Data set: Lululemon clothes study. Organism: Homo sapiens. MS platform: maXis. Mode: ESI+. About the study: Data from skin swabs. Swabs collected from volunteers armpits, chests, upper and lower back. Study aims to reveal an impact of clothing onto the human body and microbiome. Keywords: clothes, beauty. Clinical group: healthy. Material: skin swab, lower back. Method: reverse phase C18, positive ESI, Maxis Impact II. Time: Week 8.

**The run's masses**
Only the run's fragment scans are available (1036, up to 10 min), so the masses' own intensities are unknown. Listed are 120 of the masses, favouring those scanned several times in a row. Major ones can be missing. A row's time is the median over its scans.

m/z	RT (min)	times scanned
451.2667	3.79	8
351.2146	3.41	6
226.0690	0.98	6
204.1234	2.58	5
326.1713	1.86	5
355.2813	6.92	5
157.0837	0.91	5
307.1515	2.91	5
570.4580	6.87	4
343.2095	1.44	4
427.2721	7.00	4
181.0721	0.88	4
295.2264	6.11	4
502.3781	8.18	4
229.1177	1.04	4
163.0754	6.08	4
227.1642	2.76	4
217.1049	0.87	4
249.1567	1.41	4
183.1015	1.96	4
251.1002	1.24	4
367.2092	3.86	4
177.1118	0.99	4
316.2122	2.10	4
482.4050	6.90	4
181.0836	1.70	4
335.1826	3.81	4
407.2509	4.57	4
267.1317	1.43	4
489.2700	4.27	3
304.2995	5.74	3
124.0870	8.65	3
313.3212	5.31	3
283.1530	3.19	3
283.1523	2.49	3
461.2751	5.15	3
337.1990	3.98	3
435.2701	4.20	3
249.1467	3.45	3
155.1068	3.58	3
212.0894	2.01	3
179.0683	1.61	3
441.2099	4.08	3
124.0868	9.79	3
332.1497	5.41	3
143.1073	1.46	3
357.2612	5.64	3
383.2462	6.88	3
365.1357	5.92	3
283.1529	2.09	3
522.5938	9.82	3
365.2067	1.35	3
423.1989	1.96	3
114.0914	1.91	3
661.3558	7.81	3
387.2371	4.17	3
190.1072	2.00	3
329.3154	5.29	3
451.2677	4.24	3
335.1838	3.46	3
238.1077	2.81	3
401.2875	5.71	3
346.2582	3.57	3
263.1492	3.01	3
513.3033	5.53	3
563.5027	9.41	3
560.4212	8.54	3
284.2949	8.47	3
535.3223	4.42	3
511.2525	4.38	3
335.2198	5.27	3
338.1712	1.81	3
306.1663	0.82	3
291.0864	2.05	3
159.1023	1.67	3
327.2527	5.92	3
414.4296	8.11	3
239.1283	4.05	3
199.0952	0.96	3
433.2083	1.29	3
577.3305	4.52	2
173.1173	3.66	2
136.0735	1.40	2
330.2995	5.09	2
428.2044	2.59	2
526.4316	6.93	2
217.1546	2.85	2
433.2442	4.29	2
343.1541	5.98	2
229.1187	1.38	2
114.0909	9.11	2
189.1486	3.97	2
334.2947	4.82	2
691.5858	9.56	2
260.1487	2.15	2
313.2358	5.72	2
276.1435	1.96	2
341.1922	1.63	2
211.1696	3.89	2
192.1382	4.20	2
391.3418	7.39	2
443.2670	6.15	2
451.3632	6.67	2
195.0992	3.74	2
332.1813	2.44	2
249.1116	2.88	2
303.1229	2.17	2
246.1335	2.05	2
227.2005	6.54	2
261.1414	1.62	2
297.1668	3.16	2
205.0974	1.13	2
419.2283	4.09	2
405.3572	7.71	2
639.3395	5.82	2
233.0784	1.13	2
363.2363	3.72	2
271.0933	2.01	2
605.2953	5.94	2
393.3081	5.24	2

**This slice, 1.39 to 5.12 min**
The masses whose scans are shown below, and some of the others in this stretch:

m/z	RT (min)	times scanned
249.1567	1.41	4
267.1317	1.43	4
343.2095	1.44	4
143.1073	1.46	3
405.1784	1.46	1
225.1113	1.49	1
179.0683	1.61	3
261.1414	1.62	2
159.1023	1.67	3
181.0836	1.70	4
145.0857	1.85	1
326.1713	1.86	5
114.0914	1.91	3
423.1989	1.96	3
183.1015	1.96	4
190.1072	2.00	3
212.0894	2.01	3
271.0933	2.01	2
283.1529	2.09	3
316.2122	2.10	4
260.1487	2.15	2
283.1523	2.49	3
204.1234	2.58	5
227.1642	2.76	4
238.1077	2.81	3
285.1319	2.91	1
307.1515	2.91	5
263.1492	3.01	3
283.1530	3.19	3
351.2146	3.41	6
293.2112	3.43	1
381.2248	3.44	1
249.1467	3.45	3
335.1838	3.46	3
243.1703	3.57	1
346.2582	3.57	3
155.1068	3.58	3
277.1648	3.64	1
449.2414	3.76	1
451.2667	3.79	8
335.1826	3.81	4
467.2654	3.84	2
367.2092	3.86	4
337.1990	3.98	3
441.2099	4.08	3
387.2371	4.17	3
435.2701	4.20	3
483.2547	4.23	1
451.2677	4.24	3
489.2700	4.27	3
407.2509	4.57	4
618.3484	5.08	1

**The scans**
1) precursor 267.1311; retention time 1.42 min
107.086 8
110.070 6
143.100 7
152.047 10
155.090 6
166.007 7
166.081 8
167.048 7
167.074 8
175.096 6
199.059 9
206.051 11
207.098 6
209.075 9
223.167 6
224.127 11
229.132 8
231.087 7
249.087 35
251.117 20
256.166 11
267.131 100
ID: Neutral losses: HNCO to 224.127. Low-mass fragments fit 107.086 C8H11+. No formula scored well. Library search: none.

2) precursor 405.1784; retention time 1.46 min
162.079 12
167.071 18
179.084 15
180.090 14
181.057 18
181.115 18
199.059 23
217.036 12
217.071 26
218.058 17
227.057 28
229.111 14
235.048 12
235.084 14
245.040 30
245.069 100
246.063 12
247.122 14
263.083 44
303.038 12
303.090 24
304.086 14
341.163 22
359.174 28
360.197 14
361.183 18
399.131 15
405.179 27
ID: Neutral losses: CH2O2 to 359.174, CH2O2 + H2O to 341.163. No formula scored well. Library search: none.

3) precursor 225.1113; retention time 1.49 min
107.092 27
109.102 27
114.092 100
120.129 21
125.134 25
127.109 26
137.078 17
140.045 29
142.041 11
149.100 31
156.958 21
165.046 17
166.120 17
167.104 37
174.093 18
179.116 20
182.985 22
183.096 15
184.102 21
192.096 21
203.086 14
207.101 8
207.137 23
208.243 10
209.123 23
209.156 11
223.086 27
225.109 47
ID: Low-mass fragments fit 125.134 C9H17+, 109.102 C8H13+. No formula scored well. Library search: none.

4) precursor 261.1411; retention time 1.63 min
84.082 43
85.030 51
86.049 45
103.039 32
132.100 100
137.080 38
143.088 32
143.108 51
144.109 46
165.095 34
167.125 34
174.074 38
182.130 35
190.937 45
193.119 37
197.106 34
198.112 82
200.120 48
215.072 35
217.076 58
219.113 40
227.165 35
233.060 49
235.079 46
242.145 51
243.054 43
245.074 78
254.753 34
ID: Neutral losses: C5H7NO3 to 132.100. Low-mass fragments fit 84.082 C5H10N+. Often a marker: 84.082 (lysine or pipecolate immonium); isomers are possible. No formula scored well. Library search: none.

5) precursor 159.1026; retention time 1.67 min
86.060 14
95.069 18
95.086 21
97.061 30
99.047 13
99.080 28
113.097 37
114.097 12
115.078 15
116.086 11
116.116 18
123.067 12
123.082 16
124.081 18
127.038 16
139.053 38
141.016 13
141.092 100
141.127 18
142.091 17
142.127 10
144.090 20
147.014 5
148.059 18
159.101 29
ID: Best ion formula, uncertain: C8H15O3+. Some main peaks are unassigned, so the spectrum may be mixed.

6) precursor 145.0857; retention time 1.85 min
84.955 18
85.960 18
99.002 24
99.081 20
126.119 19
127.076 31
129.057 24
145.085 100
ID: Ion formula C7H13O3+; adduct and structure open.

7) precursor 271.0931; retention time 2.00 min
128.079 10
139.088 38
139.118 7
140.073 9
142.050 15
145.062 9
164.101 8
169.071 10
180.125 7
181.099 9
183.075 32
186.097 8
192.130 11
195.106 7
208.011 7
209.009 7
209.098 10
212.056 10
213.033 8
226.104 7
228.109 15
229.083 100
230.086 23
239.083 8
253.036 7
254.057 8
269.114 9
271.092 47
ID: Best ion formula, uncertain: C11H15N2O6+. This scan alone may not settle the call.
Annotated peaks:
- m/z 139.088 C7H11N2O+ loss of C4H4O5
- m/z 140.073 C7H10NO2+ loss of C4H5NO4
- m/z 142.050 C6H8NO3+ loss of C5H7NO3
- m/z 145.062 C5H9N2O3+ loss of C6H6O3
- m/z 181.099 C9H13N2O2+ loss of C2H2O4
- m/z 212.056 C9H10NO5+ loss of C2H5NO
- m/z 229.083 C9H13N2O5+ loss of C2H2O
- m/z 271.092 C11H15N2O6+ (precursor)

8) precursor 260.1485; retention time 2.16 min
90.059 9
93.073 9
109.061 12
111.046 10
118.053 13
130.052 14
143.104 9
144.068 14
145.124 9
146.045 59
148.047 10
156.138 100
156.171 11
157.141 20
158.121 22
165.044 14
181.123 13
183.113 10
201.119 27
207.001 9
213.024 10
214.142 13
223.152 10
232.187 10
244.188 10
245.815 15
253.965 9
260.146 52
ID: Neutral losses: CH2O2 to 214.142. Low-mass fragments fit 111.046 C6H7O2+. No formula scored well. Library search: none.

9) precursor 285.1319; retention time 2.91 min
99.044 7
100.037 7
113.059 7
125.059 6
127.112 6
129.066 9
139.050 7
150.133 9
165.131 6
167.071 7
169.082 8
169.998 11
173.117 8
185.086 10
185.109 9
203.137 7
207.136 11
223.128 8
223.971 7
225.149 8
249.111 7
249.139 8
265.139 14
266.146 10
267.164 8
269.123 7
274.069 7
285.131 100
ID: Best ion formula, uncertain: C14H21O6+. This ion alone may not settle the call.

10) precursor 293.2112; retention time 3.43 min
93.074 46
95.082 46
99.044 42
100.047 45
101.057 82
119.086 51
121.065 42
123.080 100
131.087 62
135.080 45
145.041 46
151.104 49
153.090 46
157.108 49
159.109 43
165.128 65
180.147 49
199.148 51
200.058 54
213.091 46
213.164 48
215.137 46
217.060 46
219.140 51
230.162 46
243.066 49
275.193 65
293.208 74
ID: Best ion formula, uncertain: C18H29O3+. Some main peaks are unassigned, so the spectrum may be mixed.

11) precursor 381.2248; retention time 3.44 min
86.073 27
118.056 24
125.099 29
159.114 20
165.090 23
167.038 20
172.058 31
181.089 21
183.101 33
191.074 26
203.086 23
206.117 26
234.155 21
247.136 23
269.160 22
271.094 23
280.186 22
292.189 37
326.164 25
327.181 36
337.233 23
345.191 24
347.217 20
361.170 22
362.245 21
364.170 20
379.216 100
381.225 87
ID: Neutral losses: CO2 to 337.233. No formula scored well. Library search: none.

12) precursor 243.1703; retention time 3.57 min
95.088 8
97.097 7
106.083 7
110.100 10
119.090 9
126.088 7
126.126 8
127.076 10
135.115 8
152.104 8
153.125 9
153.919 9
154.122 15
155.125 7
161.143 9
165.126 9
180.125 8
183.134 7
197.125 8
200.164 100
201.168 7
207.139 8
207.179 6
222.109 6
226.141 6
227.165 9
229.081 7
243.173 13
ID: Neutral losses: HNCO to 200.164. Formula candidates: C12H23N2O3+ 0.78. Top candidate: [M+H]+ of C12H22N2O3. Assuming C12H23N2O3+: peaks explained: 200.164 C11H22NO2+, 165.126 C11H17O+, 154.122 C9H16NO+, 135.115 C5H15N2O2+, 127.076 C7H11O2+. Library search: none.

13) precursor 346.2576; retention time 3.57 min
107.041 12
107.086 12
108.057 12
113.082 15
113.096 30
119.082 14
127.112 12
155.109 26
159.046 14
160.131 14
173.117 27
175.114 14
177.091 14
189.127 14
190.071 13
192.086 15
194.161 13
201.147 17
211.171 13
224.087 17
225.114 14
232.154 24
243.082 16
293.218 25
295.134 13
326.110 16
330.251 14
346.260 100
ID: Best ion formula, uncertain: C18H36NO5+. The call may need more than this one scan.

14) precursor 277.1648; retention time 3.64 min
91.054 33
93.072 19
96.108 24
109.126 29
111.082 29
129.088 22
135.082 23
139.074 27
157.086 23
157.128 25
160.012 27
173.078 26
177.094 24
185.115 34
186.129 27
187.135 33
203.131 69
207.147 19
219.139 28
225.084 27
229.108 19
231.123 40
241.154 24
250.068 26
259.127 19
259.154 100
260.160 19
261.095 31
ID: Neutral losses: H2O to 259.154, C2H6O to 231.123. Low-mass fragments fit 93.072 C7H9+. Formula candidates: C14H21N4O2+ 0.28. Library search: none.

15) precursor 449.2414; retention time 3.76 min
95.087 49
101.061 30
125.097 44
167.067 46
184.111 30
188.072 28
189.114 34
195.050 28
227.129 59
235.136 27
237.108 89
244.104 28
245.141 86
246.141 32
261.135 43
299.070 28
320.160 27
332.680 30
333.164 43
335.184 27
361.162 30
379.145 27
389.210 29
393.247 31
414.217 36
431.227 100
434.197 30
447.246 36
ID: Low-mass fragments fit 95.087 C7H11+. Formula candidates: C22H33N4O6+ 0.08. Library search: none.

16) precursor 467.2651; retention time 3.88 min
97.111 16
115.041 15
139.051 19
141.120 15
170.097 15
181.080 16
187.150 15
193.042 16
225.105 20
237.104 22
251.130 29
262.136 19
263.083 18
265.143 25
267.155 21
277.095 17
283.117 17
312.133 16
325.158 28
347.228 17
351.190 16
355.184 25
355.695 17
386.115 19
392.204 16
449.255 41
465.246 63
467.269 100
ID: Neutral losses: H2O to 449.255. Formula candidates: C26H35N4O4+ 0.41. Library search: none.

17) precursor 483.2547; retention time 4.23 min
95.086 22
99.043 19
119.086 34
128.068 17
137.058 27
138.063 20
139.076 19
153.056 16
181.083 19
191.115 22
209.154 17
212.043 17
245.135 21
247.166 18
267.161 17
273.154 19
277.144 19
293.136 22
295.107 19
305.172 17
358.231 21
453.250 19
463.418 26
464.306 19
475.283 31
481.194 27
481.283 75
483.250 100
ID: Low-mass fragments fit 95.086 C7H11+. No formula scored well. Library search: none.

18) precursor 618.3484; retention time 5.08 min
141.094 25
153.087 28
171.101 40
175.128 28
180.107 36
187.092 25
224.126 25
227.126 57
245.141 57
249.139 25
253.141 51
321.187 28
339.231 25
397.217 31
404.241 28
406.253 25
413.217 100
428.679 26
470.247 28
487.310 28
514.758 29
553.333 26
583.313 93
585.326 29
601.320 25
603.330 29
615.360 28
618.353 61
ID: Neutral losses: NH3 to 601.320, H2O + NH3 to 583.313. No formula scored well. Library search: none.

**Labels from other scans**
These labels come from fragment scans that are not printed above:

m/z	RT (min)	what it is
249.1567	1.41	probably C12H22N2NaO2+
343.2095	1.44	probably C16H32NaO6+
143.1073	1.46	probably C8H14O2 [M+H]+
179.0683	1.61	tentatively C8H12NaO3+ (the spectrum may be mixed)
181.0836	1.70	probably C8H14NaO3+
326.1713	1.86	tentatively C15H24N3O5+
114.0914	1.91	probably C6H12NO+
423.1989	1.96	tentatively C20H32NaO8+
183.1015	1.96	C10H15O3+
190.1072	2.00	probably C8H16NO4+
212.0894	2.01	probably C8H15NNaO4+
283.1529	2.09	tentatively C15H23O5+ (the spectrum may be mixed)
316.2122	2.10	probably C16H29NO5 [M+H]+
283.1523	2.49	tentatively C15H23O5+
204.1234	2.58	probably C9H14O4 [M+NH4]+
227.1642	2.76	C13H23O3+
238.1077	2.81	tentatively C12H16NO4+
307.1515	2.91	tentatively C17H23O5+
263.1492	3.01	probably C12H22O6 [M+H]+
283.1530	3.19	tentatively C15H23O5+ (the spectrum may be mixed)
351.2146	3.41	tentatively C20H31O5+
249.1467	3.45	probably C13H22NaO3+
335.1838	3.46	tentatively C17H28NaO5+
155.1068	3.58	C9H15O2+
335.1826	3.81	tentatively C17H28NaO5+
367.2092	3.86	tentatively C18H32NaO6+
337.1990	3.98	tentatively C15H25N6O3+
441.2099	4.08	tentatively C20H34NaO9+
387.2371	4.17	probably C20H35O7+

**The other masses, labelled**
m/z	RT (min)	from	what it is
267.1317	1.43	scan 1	no label
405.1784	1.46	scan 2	no label
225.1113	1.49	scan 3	no label
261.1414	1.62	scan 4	no label
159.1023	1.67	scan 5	tentatively C8H15O3+ (the spectrum may be mixed)
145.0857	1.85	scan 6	probably C7H13O3+
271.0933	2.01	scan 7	tentatively C11H15N2O6+
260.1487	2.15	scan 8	no label
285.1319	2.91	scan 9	tentatively C14H21O6+
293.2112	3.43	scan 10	tentatively C18H29O3+ (the spectrum may be mixed)
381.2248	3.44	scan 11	no label
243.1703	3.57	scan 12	no label
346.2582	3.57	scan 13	tentatively C18H36NO5+
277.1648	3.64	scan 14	no label
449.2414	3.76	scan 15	no label
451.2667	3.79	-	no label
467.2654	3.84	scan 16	no label
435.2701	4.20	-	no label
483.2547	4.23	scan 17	no label
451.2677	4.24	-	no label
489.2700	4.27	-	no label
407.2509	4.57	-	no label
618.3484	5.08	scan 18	no label